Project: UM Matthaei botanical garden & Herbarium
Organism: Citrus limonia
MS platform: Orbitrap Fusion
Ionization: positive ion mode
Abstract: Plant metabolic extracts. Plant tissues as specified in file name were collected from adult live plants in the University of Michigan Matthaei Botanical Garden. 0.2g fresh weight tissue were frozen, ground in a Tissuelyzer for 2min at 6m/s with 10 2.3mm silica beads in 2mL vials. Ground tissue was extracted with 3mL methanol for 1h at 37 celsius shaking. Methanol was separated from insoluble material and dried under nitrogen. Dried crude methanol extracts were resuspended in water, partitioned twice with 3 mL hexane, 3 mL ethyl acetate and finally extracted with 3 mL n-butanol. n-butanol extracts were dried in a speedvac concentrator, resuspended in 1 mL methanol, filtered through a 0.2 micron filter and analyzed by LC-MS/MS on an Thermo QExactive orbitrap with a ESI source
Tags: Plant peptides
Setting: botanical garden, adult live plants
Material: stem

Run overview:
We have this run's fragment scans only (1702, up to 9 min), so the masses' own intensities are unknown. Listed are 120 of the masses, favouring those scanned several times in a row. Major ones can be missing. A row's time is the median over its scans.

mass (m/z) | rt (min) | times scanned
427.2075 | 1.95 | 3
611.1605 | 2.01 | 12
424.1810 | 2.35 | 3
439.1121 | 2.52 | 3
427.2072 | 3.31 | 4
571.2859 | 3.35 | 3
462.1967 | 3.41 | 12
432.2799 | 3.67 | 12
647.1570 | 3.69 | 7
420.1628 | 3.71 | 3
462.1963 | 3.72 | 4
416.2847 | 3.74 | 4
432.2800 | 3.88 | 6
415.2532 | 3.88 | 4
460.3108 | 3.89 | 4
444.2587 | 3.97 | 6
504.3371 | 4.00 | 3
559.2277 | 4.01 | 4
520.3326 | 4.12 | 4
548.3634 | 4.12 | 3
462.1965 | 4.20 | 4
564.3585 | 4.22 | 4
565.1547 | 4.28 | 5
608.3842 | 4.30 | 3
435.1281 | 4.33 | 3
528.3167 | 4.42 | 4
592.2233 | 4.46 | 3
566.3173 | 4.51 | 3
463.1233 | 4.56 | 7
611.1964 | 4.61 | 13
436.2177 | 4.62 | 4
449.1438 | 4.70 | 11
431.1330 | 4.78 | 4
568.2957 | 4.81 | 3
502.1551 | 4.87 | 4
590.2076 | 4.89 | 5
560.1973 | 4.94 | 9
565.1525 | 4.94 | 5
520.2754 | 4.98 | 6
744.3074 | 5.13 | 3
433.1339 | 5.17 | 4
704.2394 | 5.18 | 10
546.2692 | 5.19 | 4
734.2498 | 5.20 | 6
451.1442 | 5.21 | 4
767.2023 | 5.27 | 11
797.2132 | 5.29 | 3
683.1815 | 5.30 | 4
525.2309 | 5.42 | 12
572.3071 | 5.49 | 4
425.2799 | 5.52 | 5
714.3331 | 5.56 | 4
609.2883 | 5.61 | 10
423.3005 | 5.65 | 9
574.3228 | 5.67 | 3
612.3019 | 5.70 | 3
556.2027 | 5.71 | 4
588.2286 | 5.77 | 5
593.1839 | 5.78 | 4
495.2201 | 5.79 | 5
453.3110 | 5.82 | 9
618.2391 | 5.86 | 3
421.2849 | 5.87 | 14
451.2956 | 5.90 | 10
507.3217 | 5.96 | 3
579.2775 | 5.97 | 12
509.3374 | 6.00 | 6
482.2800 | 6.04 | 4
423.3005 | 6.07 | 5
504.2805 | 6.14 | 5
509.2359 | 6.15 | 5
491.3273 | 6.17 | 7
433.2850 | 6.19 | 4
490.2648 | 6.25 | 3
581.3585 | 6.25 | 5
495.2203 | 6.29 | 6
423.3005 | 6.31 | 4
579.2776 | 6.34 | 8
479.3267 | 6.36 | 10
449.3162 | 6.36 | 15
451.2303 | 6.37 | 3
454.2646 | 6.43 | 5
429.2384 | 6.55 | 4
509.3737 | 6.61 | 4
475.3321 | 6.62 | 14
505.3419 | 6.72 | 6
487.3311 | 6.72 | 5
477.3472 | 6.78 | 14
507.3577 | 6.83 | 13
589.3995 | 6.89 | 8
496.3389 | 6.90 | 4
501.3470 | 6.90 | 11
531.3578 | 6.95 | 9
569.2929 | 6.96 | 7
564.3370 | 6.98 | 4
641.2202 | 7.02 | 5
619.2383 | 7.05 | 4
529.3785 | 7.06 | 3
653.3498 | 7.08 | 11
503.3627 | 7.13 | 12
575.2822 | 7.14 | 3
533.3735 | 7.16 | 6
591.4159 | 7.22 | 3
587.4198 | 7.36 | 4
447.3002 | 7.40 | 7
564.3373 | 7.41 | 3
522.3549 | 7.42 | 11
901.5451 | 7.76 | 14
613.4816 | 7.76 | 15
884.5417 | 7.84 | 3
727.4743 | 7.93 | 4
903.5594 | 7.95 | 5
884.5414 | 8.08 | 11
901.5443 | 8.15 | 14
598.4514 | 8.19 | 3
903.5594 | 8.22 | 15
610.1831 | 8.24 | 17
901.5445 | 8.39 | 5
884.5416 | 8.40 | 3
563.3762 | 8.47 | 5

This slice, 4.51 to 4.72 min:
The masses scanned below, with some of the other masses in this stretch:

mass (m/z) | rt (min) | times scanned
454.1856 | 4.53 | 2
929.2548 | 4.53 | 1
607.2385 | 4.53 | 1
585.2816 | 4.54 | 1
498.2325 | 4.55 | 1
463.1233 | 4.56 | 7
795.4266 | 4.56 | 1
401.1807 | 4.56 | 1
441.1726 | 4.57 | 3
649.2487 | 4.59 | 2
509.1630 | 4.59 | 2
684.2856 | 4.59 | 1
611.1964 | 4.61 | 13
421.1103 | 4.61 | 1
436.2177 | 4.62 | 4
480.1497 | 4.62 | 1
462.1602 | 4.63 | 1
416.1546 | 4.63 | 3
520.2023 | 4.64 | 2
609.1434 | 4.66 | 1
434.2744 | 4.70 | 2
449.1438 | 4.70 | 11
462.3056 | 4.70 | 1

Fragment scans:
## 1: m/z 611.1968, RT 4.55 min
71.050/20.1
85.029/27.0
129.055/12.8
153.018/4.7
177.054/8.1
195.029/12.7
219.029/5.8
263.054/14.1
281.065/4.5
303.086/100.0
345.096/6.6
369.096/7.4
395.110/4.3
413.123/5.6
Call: [M+H]+ of C28H34O15: Neohesperidin, COc1ccc(C2CC(=O)c3c(O)cc(OC4OC(CO)C(O)C(O)C4OC4OC(C)C(O)C(O)C4O)cc3O2)cc1O, or an isomer much like it. Likely class: Flavonoids.
Fragment ions:
  71.050 = C4H7O+
  85.029 = C4H5O2+
  129.055 = C6H9O3+
  153.018 = C7H5O4+
  177.054 = C10H9O3+
  195.029 = C9H7O5+
  219.029 = C11H7O5+
  263.054 = C13H11O6+
  281.065 = C13H13O7+
  303.086 = C16H15O6+
  413.123 = C22H21O8+

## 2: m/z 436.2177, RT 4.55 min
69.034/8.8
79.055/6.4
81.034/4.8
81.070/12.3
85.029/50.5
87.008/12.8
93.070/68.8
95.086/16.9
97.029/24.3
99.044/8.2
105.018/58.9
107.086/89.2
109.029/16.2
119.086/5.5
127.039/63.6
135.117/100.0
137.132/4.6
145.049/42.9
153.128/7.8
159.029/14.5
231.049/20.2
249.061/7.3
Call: Level 3: related to the [M+NH4]+ ion of 2-(hydroxymethyl)-6-[4-(hydroxymethyl)-1-propan-2-ylcyclohex-3-en-1-yl]oxyoxane-3,4,5-triol, CC(C)C1(OC2OC(CO)C(O)C(O)C2O)CC=C(CO)CC1, with +C3H2O3 (+86.0004 Da). Formula C19H30O10, [M+NH4]+. The formula is firmer than the structure.
Fragment ions:
  69.034 = C4H5O+
  79.055 = C6H7+
  81.034 = C5H5O+
  81.070 = C6H9+
  85.029 = C4H5O2+
  93.070 = C7H9+
  95.086 = C7H11+
  97.029 = C5H5O2+
  107.086 = C8H11+
  109.029 = C6H5O2+
  119.086 = C9H11+
  127.039 = C6H7O3+
  135.117 = C10H15+
  137.132 = C10H17+
  145.049 = C6H9O4+
  153.128 = C10H17O+
  159.029 = C6H7O5+
  231.049 = C9H11O7+
  249.061 = C9H13O8+

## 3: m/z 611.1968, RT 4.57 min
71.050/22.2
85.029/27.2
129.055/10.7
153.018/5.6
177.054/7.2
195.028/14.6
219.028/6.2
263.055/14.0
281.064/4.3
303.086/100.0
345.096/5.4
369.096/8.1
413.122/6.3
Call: [M+H]+ of C28H34O15: Neohesperidin, COc1ccc(C2CC(=O)c3c(O)cc(OC4OC(CO)C(O)C(O)C4OC4OC(C)C(O)C(O)C4O)cc3O2)cc1O, or an isomer much like it. Likely class: Flavonoids.
Fragment ions:
  71.050 = C4H7O+
  85.029 = C4H5O2+
  129.055 = C6H9O3+
  153.018 = C7H5O4+
  177.054 = C10H9O3+
  195.028 = C9H7O5+
  219.028 = C11H7O5+
  263.055 = C13H11O6+
  303.086 = C16H15O6+
  369.096 = C20H17O7+
  413.122 = C22H21O8+

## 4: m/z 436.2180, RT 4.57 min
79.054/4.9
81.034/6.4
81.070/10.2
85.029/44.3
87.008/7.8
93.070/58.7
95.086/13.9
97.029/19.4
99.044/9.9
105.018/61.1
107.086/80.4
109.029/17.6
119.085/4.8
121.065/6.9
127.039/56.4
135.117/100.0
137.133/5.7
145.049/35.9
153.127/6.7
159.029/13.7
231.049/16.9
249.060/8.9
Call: Ion C19H34NO10+, likely [M+NH4]+ of C19H30O10; structure open.
Fragment ions:
  79.054 = C6H7+
  81.034 = C5H5O+
  81.070 = C6H9+
  85.029 = C4H5O2+
  87.008 = C3H3O3+
  93.070 = C7H9+
  95.086 = C7H11+
  97.029 = C5H5O2+
  99.044 = C5H7O2+
  105.018 = C3H5O4+
  107.086 = C8H11+
  109.029 = C6H5O2+
  119.085 = C9H11+
  121.065 = C8H9O+
  127.039 = C6H7O3+
  135.117 = C10H15+
  137.133 = C10H17+
  145.049 = C6H9O4+
  153.127 = C10H17O+
  159.029 = C6H7O5+
  231.049 = C9H11O7+
  249.060 = C9H13O8+
Chance of each structure for C19H30O10 [M+NH4]+:
  CC(C)C1=CC(OC2OC(COC(=O)CC(=O)O)C(O)C(O)C2O)C(C)(O)CC1 0.11
  CC(C)C1=C(OC2OC(COC(=O)CC(=O)O)C(O)C(O)C2O)CC(C)(O)CC1 0.04
  not listed 0.85

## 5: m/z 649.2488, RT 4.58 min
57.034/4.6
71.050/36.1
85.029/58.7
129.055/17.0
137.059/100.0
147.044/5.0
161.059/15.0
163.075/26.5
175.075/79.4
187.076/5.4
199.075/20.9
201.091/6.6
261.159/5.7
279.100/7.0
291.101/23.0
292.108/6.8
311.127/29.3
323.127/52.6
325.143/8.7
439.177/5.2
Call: Ion formula C32H41O14+; adduct and structure open.
Fragment ions:
  57.034 = C3H5O+
  71.050 = C4H7O+
  85.029 = C4H5O2+
  129.055 = C6H9O3+
  137.059 = C8H9O2+
  147.044 = C9H7O2+
  161.059 = C10H9O2+
  163.075 = C10H11O2+
  175.075 = C11H11O2+
  187.076 = C12H11O2+
  199.075 = C13H11O2+
  201.091 = C13H13O2+
  323.127 = C20H19O4+
  439.177 = C25H27O7+

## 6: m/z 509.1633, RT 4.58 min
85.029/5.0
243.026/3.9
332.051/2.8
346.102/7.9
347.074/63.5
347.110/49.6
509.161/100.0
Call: Ion C22H30NaO12+, likely [M+Na]+ of C22H30O12; structure open.
Fragment ions:
  85.029 = C4H5O2+
  243.026 = C11H8NaO5+
  346.102 = C16H19NaO7+•
  347.074 = C15H16NaO8+
  347.110 = C16H20NaO7+
  509.161 = precursor

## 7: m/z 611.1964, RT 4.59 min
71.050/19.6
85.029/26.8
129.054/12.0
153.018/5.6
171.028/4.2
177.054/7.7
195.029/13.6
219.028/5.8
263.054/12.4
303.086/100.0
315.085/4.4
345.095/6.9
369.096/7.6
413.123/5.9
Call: [M+H]+ of C28H34O15: Neohesperidin, COc1ccc(C2CC(=O)c3c(O)cc(OC4OC(CO)C(O)C(O)C4OC4OC(C)C(O)C(O)C4O)cc3O2)cc1O, or an isomer much like it. Likely class: Flavonoids.
Fragment ions:
  71.050 = C4H7O+
  85.029 = C4H5O2+
  129.054 = C6H9O3+
  153.018 = C7H5O4+
  171.028 = C7H7O5+
  177.054 = C10H9O3+
  195.029 = C9H7O5+
  219.028 = C11H7O5+
  263.054 = C13H11O6+
  303.086 = C16H15O6+
  413.123 = C22H21O8+

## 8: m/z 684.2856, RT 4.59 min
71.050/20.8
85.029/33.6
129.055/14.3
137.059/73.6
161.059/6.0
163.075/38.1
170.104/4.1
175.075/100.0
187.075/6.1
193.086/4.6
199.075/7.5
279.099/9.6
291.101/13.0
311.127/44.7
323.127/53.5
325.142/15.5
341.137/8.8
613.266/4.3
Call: Ion C32H46NO15+, likely [M+NH4]+ of C32H42O15; structure open. Likely class: 2-arylbenzofuran flavonoids.
Fragment ions:
  71.050 = C4H7O+
  85.029 = C4H5O2+
  129.055 = C6H9O3+
  137.059 = C8H9O2+
  161.059 = C10H9O2+
  163.075 = C10H11O2+
  175.075 = C11H11O2+
  187.075 = C12H11O2+
  193.086 = C11H13O3+
  199.075 = C13H11O2+
  311.127 = C19H19O4+
  323.127 = C20H19O4+
Chance of each structure for C32H42O15 [M+NH4]+:
  COc1cc(C2Oc3c(OC)cc(C=CCOC4OC(COC5OC(C)C(O)C(O)C5O)C(O)C(O)C4O)cc3C2CO)ccc1O (in silico) 0.06
  COc1cc(C2Oc3c(OC)cc(C=CCOC4OC(CO)C(O)C(O)C4O)cc3C2COC2OC(C)C(O)C(O)C2O)ccc1O (in silico) 0.04
  not listed 0.90

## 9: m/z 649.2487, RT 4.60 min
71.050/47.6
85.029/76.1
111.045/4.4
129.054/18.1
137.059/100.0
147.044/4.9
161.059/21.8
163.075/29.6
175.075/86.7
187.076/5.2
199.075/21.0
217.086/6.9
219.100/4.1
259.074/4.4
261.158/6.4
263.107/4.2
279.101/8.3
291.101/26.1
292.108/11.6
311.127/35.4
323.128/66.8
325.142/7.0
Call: Appears at about the same time as scan 8, and the two masses fit one molecule, C32H42O15, as [M+NH4]+ there and [M+H-H2O]+ here. The ion is then C32H41O14+.
Fragment ions:
  71.050 = C4H7O+
  85.029 = C4H5O2+
  111.045 = C6H7O2+
  129.054 = C6H9O3+
  137.059 = C8H9O2+
  147.044 = C9H7O2+
  161.059 = C10H9O2+
  163.075 = C10H11O2+
  175.075 = C11H11O2+
  187.076 = C12H11O2+
  199.075 = C13H11O2+
  217.086 = C13H13O3+
  263.107 = C18H15O2+
  323.128 = C20H19O4+

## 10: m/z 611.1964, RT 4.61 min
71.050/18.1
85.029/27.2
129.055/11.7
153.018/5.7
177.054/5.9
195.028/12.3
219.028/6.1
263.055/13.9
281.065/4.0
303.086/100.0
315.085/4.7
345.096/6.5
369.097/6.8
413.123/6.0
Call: [M+H]+ of C28H34O15: Neohesperidin, COc1ccc(C2CC(=O)c3c(O)cc(OC4OC(CO)C(O)C(O)C4OC4OC(C)C(O)C(O)C4O)cc3O2)cc1O, or an isomer much like it. Likely class: Flavonoids.
Fragment ions:
  71.050 = C4H7O+
  85.029 = C4H5O2+
  129.055 = C6H9O3+
  153.018 = C7H5O4+
  177.054 = C10H9O3+
  195.028 = C9H7O5+
  219.028 = C11H7O5+
  263.055 = C13H11O6+
  281.065 = C13H13O7+
  303.086 = C16H15O6+
  369.097 = C20H17O7+
  413.123 = C22H21O8+

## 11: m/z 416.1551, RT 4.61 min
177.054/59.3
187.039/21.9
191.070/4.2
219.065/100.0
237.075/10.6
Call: Ion C18H26NO10+, likely [M+NH4]+ of C18H22O10; structure open. Likely class: Organooxygen compounds.
Fragment ions:
  177.054 = C10H9O3+
  187.039 = C11H7O3+
  191.070 = C11H11O3+
  219.065 = C12H11O4+
  237.075 = C12H13O5+
Chance of each structure for C18H22O10 [M+NH4]+:
  Picraquassioside A, COc1c(CCC(=O)O)c(OC2OC(CO)C(O)C(O)C2O)cc2occc12 0.09
  COc1cc2occc2c(OC2OC(CO)C(O)C(O)C2O)c1CCC(=O)O 0.05
  not listed 0.86

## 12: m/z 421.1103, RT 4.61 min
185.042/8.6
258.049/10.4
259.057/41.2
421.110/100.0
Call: Appears at about the same time as scan 11, and the two masses fit one molecule, C18H22O10, as [M+NH4]+ there and [M+Na]+ here. So this ion is probably C18H22NaO10+.
Fragment ions:
  185.042 = C6H10NaO5+
  258.049 = C12H11NaO5+•
  259.057 = C12H12NaO5+
  421.110 = precursor
Chance of each structure for C18H22O10 [M+Na]+:
  Cnidioside B, COc1c(OC2OC(CO)C(O)C(O)C2O)c(CCC(=O)O)cc2ccoc12 0.08
  Picraquassioside A, COc1c(CCC(=O)O)c(OC2OC(CO)C(O)C(O)C2O)cc2occc12 0.04
  not listed 0.88

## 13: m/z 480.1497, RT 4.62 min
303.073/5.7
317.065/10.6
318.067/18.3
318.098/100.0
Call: Tentative composition C22H26NO11+.
Fragment ions:
  317.065 = C16H13O7+
  318.098 = C16H16NO6+

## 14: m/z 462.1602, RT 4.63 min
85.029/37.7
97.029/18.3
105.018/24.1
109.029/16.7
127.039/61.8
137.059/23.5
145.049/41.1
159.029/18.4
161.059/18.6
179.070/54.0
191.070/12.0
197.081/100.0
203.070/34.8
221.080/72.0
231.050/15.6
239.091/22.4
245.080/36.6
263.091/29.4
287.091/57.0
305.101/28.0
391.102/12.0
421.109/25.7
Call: Ion C19H28NO12+, likely [M+NH4]+ of C19H24O12; structure open.
Fragment ions:
  85.029 = C4H5O2+
  97.029 = C5H5O2+
  105.018 = C3H5O4+
  109.029 = C6H5O2+
  127.039 = C6H7O3+
  137.059 = C8H9O2+
  145.049 = C6H9O4+
  159.029 = C6H7O5+
  161.059 = C10H9O2+
  179.070 = C10H11O3+
  191.070 = C11H11O3+
  197.081 = C10H13O4+
  203.070 = C12H11O3+
  221.080 = C12H13O4+
  231.050 = C9H11O7+
  239.091 = C12H15O5+
  245.080 = C14H13O4+
  263.091 = C14H15O5+
  287.091 = C16H15O5+
  391.102 = C19H19O9+

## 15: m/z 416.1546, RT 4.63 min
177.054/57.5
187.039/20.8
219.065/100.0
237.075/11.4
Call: Ion C18H26NO10+, likely [M+NH4]+ of C18H22O10; structure open. Likely class: Organooxygen compounds.
Fragment ions:
  177.054 = C10H9O3+
  187.039 = C11H7O3+
  219.065 = C12H11O4+
  237.075 = C12H13O5+
Chance of each structure for C18H22O10 [M+NH4]+:
  Picraquassioside A, COc1c(CCC(=O)O)c(OC2OC(CO)C(O)C(O)C2O)cc2occc12 0.09
  COc1cc2occc2c(OC2OC(CO)C(O)C(O)C2O)c1CCC(=O)O 0.05
  not listed 0.86

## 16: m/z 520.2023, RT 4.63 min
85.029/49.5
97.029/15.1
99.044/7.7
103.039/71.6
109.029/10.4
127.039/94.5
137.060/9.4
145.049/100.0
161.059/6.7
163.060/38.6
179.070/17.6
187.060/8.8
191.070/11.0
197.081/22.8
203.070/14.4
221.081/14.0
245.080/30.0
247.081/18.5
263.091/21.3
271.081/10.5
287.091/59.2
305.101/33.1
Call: Ion C22H34NO13+, likely [M+NH4]+ of C22H30O13; structure open. Likely class: Saccharolipids.
Fragment ions:
  85.029 = C4H5O2+
  97.029 = C5H5O2+
  99.044 = C5H7O2+
  103.039 = C4H7O3+
  109.029 = C6H5O2+
  127.039 = C6H7O3+
  137.060 = C8H9O2+
  145.049 = C6H9O4+
  161.059 = C10H9O2+
  163.060 = C6H11O5+
  179.070 = C10H11O3+
  187.060 = C8H11O5+
  191.070 = C11H11O3+
  197.081 = C10H13O4+
  203.070 = C12H11O3+
  221.081 = C12H13O4+
  245.080 = C14H13O4+
  247.081 = C10H15O7+
  263.091 = C14H15O5+
  271.081 = C12H15O7+

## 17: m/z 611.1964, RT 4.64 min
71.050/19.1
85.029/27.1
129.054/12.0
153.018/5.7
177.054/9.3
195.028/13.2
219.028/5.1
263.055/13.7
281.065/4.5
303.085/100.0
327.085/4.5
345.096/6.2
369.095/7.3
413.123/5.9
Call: C28H34O15, seen as [M+H]+. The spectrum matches Neohesperidin, OC1C(OC2C(Oc3cc(O)c4c(c3)OC(c3ccc(OC)c(O)c3)CC4=O)OC(CO)C(O)C2O)OC(C)C(O)C1O (MSI level 2). Ambiguous: Hesperidin (COc1ccc(C2CC(=O)c3c(O)cc(OC4OC(COC5OC(C)C(O)C(O)C5O)C(O)C(O)C4O)cc3O2)cc1O) fits too. Class: Phenylpropanoids and polyketides / Flavonoids.
Fragment ions:
  71.050 = C4H7O+
  85.029 = C4H5O2+
  129.054 = C6H9O3+
  153.018 = C7H5O4+
  177.054 = C10H9O3+
  195.028 = C9H7O5+
  219.028 = C11H7O5+
  263.055 = C13H11O6+
  281.065 = C13H13O7+
  345.096 = C18H17O7+
  413.123 = C22H21O8+

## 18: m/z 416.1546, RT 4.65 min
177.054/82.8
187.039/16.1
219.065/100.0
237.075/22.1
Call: Ion C18H26NO10+, likely [M+NH4]+ of C18H22O10; structure open.
Fragment ions:
  177.054 = C10H9O3+
  187.039 = C11H7O3+
  219.065 = C12H11O4+
  237.075 = C12H13O5+
Chance of each structure for C18H22O10 [M+NH4]+:
  Picraquassioside A, COc1c(CCC(=O)O)c(OC2OC(CO)C(O)C(O)C2O)cc2occc12 0.09
  COc1cc2occc2c(OC2OC(CO)C(O)C(O)C2O)c1CCC(=O)O 0.05
  not listed 0.86

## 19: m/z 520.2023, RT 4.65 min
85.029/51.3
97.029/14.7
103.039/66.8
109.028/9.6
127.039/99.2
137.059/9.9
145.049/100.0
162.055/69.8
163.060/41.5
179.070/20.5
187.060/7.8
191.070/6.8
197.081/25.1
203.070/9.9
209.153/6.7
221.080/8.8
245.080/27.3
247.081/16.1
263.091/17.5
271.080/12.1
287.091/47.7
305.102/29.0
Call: Ion formula C22H34NO13+; adduct and structure open.
Fragment ions:
  85.029 = C4H5O2+
  97.029 = C5H5O2+
  103.039 = C4H7O3+
  109.028 = C6H5O2+
  127.039 = C6H7O3+
  137.059 = C8H9O2+
  145.049 = C6H9O4+
  162.055 = C9H8NO2+
  163.060 = C6H11O5+
  179.070 = C10H11O3+
  187.060 = C8H11O5+
  191.070 = C11H11O3+
  197.081 = C10H13O4+
  203.070 = C12H11O3+
  209.153 = C13H21O2+
  245.080 = C14H13O4+
  247.081 = C10H15O7+
  263.091 = C14H15O5+

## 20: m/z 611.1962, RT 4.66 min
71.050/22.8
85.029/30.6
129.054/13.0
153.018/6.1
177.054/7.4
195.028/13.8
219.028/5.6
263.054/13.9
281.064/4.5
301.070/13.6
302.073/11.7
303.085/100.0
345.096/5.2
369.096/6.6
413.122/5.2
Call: Ion formula C28H35O15+; adduct and structure open. Likely class: Flavonoids.
Fragment ions:
  71.050 = C4H7O+
  85.029 = C4H5O2+
  129.054 = C6H9O3+
  153.018 = C7H5O4+
  177.054 = C10H9O3+
  195.028 = C9H7O5+
  219.028 = C11H7O5+
  263.054 = C13H11O6+
  301.070 = C16H13O6+
  369.096 = C20H17O7+
  413.122 = C22H21O8+

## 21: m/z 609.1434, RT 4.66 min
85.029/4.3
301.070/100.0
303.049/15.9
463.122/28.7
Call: Ion C27H29O16+, likely [M+H]+ of C27H28O16; structure open.

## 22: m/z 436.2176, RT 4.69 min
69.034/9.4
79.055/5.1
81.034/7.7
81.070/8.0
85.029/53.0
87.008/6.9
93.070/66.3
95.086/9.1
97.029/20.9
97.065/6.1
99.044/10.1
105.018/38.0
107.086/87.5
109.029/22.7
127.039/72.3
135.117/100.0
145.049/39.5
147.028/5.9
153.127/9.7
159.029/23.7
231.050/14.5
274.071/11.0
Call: Ion C19H34NO10+, likely [M+NH4]+ of C19H30O10; structure open.
Fragment ions:
  69.034 = C4H5O+
  79.055 = C6H7+
  81.034 = C5H5O+
  81.070 = C6H9+
  85.029 = C4H5O2+
  87.008 = C3H3O3+
  93.070 = C7H9+
  95.086 = C7H11+
  97.029 = C5H5O2+
  97.065 = C6H9O+
  99.044 = C5H7O2+
  105.018 = C3H5O4+
  107.086 = C8H11+
  109.029 = C6H5O2+
  127.039 = C6H7O3+
  135.117 = C10H15+
  145.049 = C6H9O4+
  147.028 = C5H7O5+
  153.127 = C10H17O+
  159.029 = C6H7O5+
  231.050 = C9H11O7+
Chance of each structure for C19H30O10 [M+NH4]+:
  CC(C)C1=CC(OC2OC(COC(=O)CC(=O)O)C(O)C(O)C2O)C(C)(O)CC1 0.11
  CC(C)C1=C(OC2OC(COC(=O)CC(=O)O)C(O)C(O)C2O)CC(C)(O)CC1 0.04
  not listed 0.85

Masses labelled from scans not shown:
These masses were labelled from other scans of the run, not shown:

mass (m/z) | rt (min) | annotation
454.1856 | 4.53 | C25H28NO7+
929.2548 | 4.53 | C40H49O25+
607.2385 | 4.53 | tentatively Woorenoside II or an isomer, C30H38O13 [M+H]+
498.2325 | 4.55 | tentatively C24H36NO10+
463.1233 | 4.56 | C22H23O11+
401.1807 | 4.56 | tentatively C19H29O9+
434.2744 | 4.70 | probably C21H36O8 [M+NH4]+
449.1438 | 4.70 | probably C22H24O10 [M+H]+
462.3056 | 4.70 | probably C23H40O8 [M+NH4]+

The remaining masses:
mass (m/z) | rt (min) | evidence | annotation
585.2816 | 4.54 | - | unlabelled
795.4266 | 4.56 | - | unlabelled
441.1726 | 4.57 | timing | probably [M+Na]+ of the molecule that gives 436.2177 (C19H30O10)
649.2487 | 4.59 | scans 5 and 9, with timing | probably [M+H-H2O]+ of the molecule that gives 684.2856 (C32H42O15)
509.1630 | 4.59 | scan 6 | probably C22H30O12 [M+Na]+
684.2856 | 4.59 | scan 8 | probably C32H42O15 [M+NH4]+
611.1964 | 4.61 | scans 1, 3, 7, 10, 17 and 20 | Neohesperidin or an isomer, C28H34O15 [M+H]+
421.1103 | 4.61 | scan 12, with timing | probably [M+Na]+ of the molecule that gives 416.1546 (C18H22O10)
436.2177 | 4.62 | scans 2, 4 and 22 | probably C19H30O10 [M+NH4]+
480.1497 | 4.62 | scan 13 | tentatively C22H26NO11+
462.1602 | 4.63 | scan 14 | probably C19H24O12 [M+NH4]+
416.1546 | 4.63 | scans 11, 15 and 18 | probably C18H22O10 [M+NH4]+
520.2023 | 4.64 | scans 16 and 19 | probably C22H30O13 [M+NH4]+
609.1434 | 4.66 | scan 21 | probably C27H28O16 [M+H]+

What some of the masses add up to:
- At 4.59 min, 2 masses probably come from one molecule, C32H42O15: 684.2856 [M+NH4]+ and 649.2487 [M+H-H2O]+.
- At 4.62 min, 2 masses probably come from one molecule, C19H30O10: 436.2177 [M+NH4]+ and 441.1726 [M+Na]+.
- At 4.63 min, 2 masses probably come from one molecule, C18H22O10: 416.1546 [M+NH4]+ and 421.1103 [M+Na]+.